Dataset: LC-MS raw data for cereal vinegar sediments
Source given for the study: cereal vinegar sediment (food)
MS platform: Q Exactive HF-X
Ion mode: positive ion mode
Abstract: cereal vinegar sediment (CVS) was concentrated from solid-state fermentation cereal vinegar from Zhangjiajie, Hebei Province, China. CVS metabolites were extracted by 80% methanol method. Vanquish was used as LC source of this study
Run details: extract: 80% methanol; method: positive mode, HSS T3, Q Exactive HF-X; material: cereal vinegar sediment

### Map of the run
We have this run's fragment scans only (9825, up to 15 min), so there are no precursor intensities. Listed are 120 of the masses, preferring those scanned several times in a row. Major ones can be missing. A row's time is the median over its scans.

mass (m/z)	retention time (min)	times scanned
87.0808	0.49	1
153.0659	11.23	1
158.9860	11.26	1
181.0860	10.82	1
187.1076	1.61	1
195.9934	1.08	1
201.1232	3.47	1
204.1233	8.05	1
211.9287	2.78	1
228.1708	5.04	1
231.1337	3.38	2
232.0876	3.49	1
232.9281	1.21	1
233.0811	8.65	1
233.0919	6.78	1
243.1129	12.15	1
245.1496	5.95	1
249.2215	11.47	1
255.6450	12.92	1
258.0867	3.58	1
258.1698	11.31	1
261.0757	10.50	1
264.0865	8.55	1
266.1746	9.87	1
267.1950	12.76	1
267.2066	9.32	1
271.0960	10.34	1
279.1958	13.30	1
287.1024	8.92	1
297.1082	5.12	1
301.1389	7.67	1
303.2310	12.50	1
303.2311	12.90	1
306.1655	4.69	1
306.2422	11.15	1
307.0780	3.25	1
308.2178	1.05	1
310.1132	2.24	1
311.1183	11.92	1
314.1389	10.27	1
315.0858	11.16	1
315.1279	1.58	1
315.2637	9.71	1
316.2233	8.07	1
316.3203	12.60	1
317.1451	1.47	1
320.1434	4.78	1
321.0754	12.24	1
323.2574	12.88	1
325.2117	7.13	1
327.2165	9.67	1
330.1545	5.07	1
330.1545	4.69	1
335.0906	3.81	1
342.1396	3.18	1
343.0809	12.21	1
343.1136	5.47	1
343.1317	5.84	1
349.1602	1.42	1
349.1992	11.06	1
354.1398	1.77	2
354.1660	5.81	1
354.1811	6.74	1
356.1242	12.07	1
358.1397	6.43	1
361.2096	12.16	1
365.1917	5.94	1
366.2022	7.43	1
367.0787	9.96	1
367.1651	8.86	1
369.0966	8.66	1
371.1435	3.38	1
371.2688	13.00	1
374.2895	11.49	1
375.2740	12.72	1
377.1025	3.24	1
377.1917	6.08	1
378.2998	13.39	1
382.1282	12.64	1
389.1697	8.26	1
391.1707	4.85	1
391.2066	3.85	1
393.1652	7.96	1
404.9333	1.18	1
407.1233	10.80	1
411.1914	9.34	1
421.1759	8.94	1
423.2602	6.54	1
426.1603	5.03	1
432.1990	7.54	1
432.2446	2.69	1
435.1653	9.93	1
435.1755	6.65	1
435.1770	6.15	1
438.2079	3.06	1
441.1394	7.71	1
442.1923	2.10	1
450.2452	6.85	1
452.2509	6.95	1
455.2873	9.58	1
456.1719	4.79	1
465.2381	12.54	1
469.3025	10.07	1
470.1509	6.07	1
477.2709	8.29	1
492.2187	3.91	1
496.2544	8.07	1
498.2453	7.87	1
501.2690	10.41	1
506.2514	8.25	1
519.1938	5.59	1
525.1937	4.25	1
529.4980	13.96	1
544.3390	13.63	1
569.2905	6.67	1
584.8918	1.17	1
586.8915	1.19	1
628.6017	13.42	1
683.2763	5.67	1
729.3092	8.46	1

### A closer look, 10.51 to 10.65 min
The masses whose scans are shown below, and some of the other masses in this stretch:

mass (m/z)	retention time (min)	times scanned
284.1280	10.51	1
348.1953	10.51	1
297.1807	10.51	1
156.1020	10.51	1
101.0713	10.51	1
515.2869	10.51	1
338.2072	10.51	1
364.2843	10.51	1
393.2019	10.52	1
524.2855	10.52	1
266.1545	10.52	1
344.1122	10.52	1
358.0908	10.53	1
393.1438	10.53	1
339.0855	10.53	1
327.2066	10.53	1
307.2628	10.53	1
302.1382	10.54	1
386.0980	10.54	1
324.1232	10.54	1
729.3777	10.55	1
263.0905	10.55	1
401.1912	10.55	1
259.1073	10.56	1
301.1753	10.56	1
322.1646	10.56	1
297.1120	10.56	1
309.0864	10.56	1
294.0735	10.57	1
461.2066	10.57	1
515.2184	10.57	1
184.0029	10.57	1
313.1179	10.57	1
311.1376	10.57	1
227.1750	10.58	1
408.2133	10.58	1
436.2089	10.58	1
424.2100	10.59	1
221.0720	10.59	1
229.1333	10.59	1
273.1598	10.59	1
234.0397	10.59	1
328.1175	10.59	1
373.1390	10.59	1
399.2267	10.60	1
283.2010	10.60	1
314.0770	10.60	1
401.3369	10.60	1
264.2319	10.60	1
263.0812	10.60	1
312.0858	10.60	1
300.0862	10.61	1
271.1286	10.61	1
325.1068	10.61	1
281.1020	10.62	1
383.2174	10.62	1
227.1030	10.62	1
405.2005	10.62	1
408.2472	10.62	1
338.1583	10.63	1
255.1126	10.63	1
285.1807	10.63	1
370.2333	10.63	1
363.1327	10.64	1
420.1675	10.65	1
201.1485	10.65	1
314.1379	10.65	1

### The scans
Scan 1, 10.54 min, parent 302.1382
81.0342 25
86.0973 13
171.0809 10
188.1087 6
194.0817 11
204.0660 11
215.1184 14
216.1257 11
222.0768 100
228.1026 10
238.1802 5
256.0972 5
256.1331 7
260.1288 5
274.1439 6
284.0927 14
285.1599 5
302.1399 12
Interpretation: Composition C17H20NO4+; not identified further.
Fragment ions:
  81.0342 C5H5O+
  86.0973 C5H12N+
  171.0809 C12H11O+
  188.1087 C12H14NO+
  194.0817 C10H12NO3+
  204.0660 C11H10NO3+ (loss of C6H10O)
  222.0768 C11H12NO4+ (loss of C6H8)
  228.1026 C14H14NO2+ (loss of C3H6O2)
  256.0972 C15H14NO3+ (loss of C2H6O)
  260.1288 C15H18NO3+ (loss of C2H2O)
  302.1399 precursor

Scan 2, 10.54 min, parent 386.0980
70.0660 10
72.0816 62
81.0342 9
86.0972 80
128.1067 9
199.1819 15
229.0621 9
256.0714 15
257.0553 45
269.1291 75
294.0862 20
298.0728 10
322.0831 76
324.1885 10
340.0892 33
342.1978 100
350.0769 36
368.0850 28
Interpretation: Neutral losses: CH2O2 + H2O to 322.0831. Low-mass fragments fit 86.0972 C5H12N+, 81.0342 C5H5O+, 72.0816 C4H10N+, 70.0660 C4H8N+. No confident formula. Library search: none.

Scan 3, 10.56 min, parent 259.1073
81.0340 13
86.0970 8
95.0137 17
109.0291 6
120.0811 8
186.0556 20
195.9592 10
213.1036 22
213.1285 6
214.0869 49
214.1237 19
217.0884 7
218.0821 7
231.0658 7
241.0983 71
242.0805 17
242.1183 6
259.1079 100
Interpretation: Composition C14H15N2O3+; not identified further.
Fragment ions:
  81.0340 C5H5O+
  95.0137 C5H3O2+
  109.0291 C6H5O2+
  120.0811 C8H10N+
  186.0556 C11H8NO2+ (loss of C3H7NO)
  213.1036 C13H13N2O+ (loss of CH2O2)
  214.0869 C13H12NO2+ (loss of CH3NO)
  218.0821 C12H12NO3+ (loss of C2H3N)
  241.0983 C14H13N2O2+ (loss of H2O)
  259.1079 precursor

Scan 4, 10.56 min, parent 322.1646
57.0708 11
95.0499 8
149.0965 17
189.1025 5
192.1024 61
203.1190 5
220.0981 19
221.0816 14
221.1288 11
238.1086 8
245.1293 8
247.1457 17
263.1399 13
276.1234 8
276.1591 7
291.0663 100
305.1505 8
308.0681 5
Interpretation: Ion C17H24NO5+, likely [M+H]+ of C17H23NO5; structure open.

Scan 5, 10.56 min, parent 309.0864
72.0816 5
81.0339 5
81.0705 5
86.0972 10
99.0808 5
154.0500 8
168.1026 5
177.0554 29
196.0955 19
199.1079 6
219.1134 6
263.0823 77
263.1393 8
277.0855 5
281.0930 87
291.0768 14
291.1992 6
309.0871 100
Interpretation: Ion C17H13N2O4+, likely [M+H]+ of C17H12N2O4; structure open.
Fragment ions:
  81.0339 C5H5O+
  154.0500 C7H8NO3+
  177.0554 C10H9O3+
  263.0823 C16H11N2O2+ (loss of CH2O2)
  281.0930 C16H13N2O3+ (loss of CO)
  291.0768 C17H11N2O3+ (loss of H2O)
  309.0871 precursor
Ranked candidates for C17H12N2O4 [M+H]+:
  Flazin, O=C(O)c1cc2c([nH]c3ccccc32)c(-c2ccc(CO)o2)n1 (0.10)
  other (0.90)

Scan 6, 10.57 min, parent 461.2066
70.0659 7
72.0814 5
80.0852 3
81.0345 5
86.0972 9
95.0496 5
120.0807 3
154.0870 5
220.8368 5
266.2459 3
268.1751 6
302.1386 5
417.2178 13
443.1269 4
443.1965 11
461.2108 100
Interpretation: Neutral losses: CO2 to 417.2178. Low-mass fragments fit 154.0870 C8H12NO2+, 120.0807 C8H10N+, 95.0496 C6H7O+, 86.0972 C5H12N+, 81.0345 C5H5O+, 72.0814 C4H10N+, 70.0659 C4H8N+. Formula candidates: C19H33N4O7S+, score 0.28. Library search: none.

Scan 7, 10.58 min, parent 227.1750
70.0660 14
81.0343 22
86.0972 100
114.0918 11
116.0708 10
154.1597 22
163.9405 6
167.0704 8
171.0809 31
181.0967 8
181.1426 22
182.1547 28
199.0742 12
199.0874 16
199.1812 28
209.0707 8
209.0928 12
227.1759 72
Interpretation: Ion C12H23N2O2+, likely [M+H]+ of C12H22N2O2; structure open. Likely class: Carboxylic acids and derivatives.
Fragment ions:
  70.0660 C4H8N+
  81.0343 C5H5O+
  86.0972 C5H12N+
  114.0918 C6H12NO+
  116.0708 C5H10NO2+
  154.1597 C10H20N+ (loss of C2H3NO2)
  182.1547 C11H20NO+ (loss of CH3NO)
  199.1812 C11H23N2O+ (loss of CO)
  227.1759 precursor

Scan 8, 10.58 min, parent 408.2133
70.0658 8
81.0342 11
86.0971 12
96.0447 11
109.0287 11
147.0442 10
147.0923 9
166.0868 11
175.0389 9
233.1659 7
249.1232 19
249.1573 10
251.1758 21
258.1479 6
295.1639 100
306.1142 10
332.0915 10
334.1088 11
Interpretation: Low-mass fragments fit 147.0923 C9H11N2+, 109.0287 C6H5O2+, 96.0447 C5H6NO+, 86.0971 C5H12N+, 81.0342 C5H5O+, 70.0658 C4H8N+. No confident formula. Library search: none.

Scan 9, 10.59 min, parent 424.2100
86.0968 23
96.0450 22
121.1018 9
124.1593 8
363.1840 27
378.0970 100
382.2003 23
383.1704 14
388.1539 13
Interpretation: Neutral losses: C2H2O to 382.2003. Low-mass fragments fit 121.1018 C9H13+, 96.0450 C5H6NO+, 86.0968 C5H12N+. No confident formula. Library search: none.

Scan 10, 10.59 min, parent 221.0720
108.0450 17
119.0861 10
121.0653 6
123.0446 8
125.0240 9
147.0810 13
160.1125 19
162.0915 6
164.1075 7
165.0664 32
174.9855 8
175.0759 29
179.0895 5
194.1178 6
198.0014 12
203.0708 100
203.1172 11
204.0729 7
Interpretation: Low-mass fragments fit 121.0653 C8H9O+, 119.0861 C9H11+. No confident formula. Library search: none.

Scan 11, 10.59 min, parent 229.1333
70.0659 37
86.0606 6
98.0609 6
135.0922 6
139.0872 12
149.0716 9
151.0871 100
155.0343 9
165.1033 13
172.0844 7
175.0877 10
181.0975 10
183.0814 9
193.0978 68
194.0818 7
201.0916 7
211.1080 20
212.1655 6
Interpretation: Neutral losses: C6H6 to 151.0871. Low-mass fragments fit 165.1033 C9H13N2O+, 151.0871 C8H11N2O+, 139.0872 C7H11N2O+, 135.0922 C8H11N2+, 98.0609 C5H8NO+, 86.0606 C4H8NO+, 70.0659 C4H8N+. No confident formula. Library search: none.

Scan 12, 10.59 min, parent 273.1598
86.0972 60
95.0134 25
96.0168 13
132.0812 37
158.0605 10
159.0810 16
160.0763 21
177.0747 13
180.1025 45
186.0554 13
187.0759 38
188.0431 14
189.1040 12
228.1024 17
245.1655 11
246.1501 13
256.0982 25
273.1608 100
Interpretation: Neutral losses: HCN to 246.1501, CO to 245.1655, C2H7N to 228.1024. Formula candidates: C16H21N2O2+, score 0.86. If right, neutral C16H20N2O2, [M+H]+. If C16H21N2O2+: peaks explained: 246.1501 C15H20NO2+, 245.1655 C15H21N2O+, 228.1024 C14H14NO2+, 189.1040 C11H13N2O+, 187.0759 C12H11O2+, 186.0554 C11H8NO2+, 180.1025 C10H14NO2+, 160.0763 C10H10NO+, 159.0810 C11H11O+, 158.0605 C10H8NO+, 132.0812 C9H10N+, 95.0134 C5H3O2+, 86.0972 C5H12N+. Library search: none.

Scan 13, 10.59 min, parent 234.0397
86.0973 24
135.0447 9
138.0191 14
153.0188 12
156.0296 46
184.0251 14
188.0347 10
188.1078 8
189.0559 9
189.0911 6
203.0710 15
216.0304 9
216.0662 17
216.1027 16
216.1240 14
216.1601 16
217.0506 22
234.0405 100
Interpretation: Ion C11H8NO5+, likely [M+H]+ of C11H7NO5; structure open.

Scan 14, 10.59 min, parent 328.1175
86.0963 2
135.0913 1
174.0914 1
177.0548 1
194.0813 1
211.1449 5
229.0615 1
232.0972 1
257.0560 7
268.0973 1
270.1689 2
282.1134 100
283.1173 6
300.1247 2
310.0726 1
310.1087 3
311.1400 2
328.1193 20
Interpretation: Tentative composition C18H18NO5+.
Fragment ions:
  282.1134 C17H16NO3+ (loss of CH2O2)
  328.1193 precursor

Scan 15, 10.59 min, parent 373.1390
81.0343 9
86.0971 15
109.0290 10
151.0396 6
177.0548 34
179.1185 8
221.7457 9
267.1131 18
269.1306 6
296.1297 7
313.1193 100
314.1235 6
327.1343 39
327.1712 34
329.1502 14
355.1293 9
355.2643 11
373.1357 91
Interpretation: Neutral losses: CO2 to 329.1502, CH2O2 to 327.1343, C2H4O2 to 313.1193. Low-mass fragments fit 109.0290 C6H5O2+, 86.0971 C5H12N+, 81.0343 C5H5O+. No confident formula. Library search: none.

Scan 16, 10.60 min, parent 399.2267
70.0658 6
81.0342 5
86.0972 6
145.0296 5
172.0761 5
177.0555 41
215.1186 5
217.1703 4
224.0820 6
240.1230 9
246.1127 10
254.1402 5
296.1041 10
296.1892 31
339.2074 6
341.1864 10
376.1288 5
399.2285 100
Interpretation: Neutral losses: C2H4O2 to 339.2074. Low-mass fragments fit 86.0972 C5H12N+, 81.0342 C5H5O+, 70.0658 C4H8N+. Formula candidates: C23H31N2O4+, score 0.08. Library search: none.

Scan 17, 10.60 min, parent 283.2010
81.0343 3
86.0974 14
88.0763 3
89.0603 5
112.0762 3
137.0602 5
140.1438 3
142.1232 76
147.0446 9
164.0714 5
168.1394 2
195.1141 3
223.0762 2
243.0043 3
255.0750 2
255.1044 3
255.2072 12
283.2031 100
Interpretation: Ion C15H27N2O3+, likely [M+H]+ of C15H26N2O3; structure open. Likely class: Carboxylic acids and derivatives.
Fragment ions:
  86.0974 C5H12N+
  137.0602 C8H9O2+
  142.1232 C8H16NO+
  147.0446 C9H7O2+
  195.1141 C10H15N2O2+ (loss of C5H12O)
  255.2072 C14H27N2O2+ (loss of CO)
  283.2031 precursor
Ranked candidates for C15H26N2O3 [M+H]+:
  CCC(C)C1NC(=O)C(C(C)C)N(C2CCOC2)C1=O (0.20)
  CC(C)CC1NC(=O)C(C(C)C)N(C2CCOC2)C1=O (0.05)
  CC(C)C1C(=O)NC(C(C)(C)C)C(=O)N1C1CCOC1 (0.03)
  other (0.72)

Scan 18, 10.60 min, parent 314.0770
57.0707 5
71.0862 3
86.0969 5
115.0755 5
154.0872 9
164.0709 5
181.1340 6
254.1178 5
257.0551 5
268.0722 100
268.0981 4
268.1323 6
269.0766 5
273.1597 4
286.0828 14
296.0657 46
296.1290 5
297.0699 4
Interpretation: Neutral losses: CO to 286.0828, CH2O2 to 268.0722. Low-mass fragments fit 86.0969 C5H12N+, 57.0707 C4H9+. No confident formula. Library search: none.

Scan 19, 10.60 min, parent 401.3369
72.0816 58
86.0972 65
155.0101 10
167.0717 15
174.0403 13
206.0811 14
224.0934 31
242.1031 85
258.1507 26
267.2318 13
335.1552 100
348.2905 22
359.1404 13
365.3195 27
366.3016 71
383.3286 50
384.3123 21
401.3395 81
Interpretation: Ion C22H45N2O4+, likely [M+H]+ of C22H44N2O4; structure open.

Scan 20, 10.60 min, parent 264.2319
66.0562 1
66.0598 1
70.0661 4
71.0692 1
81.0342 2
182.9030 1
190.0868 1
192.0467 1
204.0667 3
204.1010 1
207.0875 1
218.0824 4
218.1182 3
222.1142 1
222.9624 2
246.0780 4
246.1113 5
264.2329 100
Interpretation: Low-mass fragments fit 81.0342 C5H5O+, 70.0661 C4H8N+. No confident formula. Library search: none.

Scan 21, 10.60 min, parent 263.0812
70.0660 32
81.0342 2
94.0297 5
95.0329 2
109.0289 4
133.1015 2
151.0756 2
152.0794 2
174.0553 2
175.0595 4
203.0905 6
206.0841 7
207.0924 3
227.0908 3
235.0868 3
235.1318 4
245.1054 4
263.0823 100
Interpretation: Neutral losses: CO to 235.0868. Formula candidates: C16H11N2O2+, score 0.61. If C16H11N2O2+: fragment formulas: 235.0868 C15H11N2O+, 207.0924 C14H11N2+, 174.0553 C10H8NO2+, 109.0289 C6H5O2+, 94.0297 C5H4NO+, 81.0342 C5H5O+. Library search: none.

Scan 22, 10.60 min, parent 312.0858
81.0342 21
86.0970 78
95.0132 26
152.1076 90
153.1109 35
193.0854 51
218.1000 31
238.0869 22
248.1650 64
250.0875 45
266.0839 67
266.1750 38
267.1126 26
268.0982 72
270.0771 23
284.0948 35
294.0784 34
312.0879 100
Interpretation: Tentative composition C17H14NO5+.

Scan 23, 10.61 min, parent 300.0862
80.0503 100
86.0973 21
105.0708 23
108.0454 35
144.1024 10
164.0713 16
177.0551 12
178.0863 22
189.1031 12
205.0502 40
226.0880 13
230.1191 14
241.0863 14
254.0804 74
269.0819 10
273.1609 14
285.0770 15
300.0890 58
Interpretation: Reads as calcium adduct ion (CaC10H18N3O5+).

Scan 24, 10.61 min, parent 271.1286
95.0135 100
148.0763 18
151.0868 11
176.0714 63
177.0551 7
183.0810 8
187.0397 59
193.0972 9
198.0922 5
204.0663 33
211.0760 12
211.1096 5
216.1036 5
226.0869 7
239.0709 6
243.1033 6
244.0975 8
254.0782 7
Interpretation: Tentative composition C12H19N2O5+.
Fragment ions:
  95.0135 C5H3O2+
  148.0763 C9H10NO+
  151.0868 C8H11N2O+
  176.0714 C10H10NO2+
  177.0551 C10H9O3+
  193.0972 C10H13N2O2+ (loss of C2H6O3)
  204.0663 C11H10NO3+
  211.1096 C10H15N2O3+ (loss of C2H4O2)

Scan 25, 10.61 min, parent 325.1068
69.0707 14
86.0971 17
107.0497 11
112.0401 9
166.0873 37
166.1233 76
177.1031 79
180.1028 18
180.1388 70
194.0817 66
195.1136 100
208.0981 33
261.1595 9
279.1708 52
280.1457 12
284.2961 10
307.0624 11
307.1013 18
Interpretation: Low-mass fragments fit 166.1233 C10H16NO+, 166.0873 C9H12NO2+, 112.0401 C5H6NO2+, 107.0497 C7H7O+, 86.0971 C5H12N+, 69.0707 C5H9+. No confident formula. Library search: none.

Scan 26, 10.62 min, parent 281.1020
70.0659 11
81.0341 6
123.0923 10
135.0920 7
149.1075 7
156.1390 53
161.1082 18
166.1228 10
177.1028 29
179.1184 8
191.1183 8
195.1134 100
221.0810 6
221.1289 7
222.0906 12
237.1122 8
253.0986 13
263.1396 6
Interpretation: Low-mass fragments fit 161.1082 C10H13N2+, 149.1075 C9H13N2+, 135.0920 C8H11N2+, 123.0923 C7H11N2+, 81.0341 C5H5O+, 70.0659 C4H8N+. No confident formula. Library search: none.

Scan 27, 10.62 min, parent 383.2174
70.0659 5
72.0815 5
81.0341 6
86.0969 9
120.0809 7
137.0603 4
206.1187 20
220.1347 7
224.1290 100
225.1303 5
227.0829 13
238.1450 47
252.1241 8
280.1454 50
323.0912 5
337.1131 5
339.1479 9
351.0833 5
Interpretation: Low-mass fragments fit 120.0809 C8H10N+, 86.0969 C5H12N+, 81.0341 C5H5O+. No confident formula. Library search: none.

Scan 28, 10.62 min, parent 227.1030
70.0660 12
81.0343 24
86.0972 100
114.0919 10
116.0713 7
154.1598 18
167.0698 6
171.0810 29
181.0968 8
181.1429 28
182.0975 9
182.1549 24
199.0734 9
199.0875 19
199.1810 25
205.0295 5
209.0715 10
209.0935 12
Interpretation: Tentative composition C10H15N2O4+. This spectrum alone may not be enough to confirm it.
Fragment ions:
  70.0660 C4H8N+
  81.0343 C5H5O+
  86.0972 C5H12N+
  114.0919 C6H12NO+
  116.0713 C5H10NO2+
  209.0935 C10H13N2O3+ (loss of H2O)
Ranked candidates for C10H14N2O4 [M+H]+:
  Cyclo(Pro-Glu), O=C(O)CCC1NC(=O)C2CCCN2C1=O (0.11)
  other (0.89)

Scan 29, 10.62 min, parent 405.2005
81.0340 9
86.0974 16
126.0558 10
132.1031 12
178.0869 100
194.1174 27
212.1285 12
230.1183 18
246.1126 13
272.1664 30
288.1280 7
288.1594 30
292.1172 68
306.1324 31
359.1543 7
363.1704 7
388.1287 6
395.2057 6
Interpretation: Low-mass fragments fit 132.1031 C6H14NO2+, 126.0558 C6H8NO2+, 86.0974 C5H12N+, 81.0340 C5H5O+. No confident formula. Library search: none.

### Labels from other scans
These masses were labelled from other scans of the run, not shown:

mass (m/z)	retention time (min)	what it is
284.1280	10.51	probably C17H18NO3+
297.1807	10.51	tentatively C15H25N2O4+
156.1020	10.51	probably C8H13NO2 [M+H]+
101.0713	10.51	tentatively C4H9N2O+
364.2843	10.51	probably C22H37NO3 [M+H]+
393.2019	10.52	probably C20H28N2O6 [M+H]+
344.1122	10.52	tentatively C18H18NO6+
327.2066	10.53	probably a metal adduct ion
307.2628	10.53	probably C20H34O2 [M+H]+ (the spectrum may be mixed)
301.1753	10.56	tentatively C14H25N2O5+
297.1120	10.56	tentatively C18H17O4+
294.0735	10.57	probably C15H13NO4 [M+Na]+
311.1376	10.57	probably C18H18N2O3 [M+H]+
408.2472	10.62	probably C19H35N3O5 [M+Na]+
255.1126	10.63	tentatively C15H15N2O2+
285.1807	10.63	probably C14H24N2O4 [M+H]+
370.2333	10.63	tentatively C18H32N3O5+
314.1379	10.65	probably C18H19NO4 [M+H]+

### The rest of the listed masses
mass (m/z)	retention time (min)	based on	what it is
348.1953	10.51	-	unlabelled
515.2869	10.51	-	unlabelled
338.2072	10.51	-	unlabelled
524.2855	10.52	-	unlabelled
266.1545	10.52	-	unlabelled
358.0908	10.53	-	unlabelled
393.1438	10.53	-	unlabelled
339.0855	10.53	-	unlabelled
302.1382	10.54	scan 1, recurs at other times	C17H20NO4+ (perhaps background, or a peak's tail)
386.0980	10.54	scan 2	unlabelled
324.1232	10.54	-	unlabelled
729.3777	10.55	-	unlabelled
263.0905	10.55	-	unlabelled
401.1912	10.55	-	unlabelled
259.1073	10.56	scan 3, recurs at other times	C14H15N2O3+ (perhaps background, or a peak's tail)
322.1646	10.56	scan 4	probably C17H23NO5 [M+H]+
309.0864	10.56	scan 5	probably C17H12N2O4 [M+H]+
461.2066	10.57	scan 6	unlabelled
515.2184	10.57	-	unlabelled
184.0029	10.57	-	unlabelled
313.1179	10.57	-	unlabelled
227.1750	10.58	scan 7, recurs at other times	probably C12H22N2O2 [M+H]+ (perhaps background, or a peak's tail)
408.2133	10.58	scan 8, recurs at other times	unlabelled (perhaps background, or a peak's tail)
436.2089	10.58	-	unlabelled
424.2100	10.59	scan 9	unlabelled
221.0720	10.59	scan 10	unlabelled
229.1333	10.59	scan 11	unlabelled
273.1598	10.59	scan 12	unlabelled
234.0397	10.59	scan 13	probably C11H7NO5 [M+H]+
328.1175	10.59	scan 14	tentatively C18H18NO5+
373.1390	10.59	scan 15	unlabelled
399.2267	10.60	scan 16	unlabelled
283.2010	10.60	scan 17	probably C15H26N2O3 [M+H]+
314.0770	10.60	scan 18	unlabelled
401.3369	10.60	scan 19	probably C22H44N2O4 [M+H]+
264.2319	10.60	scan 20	unlabelled
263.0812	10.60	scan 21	unlabelled
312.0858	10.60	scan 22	tentatively C17H14NO5+
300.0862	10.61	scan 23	probably a calcium adduct ion
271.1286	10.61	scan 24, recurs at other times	tentatively C12H19N2O5+ (perhaps background, or a peak's tail)
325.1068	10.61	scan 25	unlabelled
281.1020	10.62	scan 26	unlabelled
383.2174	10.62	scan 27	unlabelled
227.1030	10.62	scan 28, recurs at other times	tentatively C10H15N2O4+ (perhaps background, or a peak's tail)
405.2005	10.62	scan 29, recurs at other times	unlabelled (perhaps background, or a peak's tail)
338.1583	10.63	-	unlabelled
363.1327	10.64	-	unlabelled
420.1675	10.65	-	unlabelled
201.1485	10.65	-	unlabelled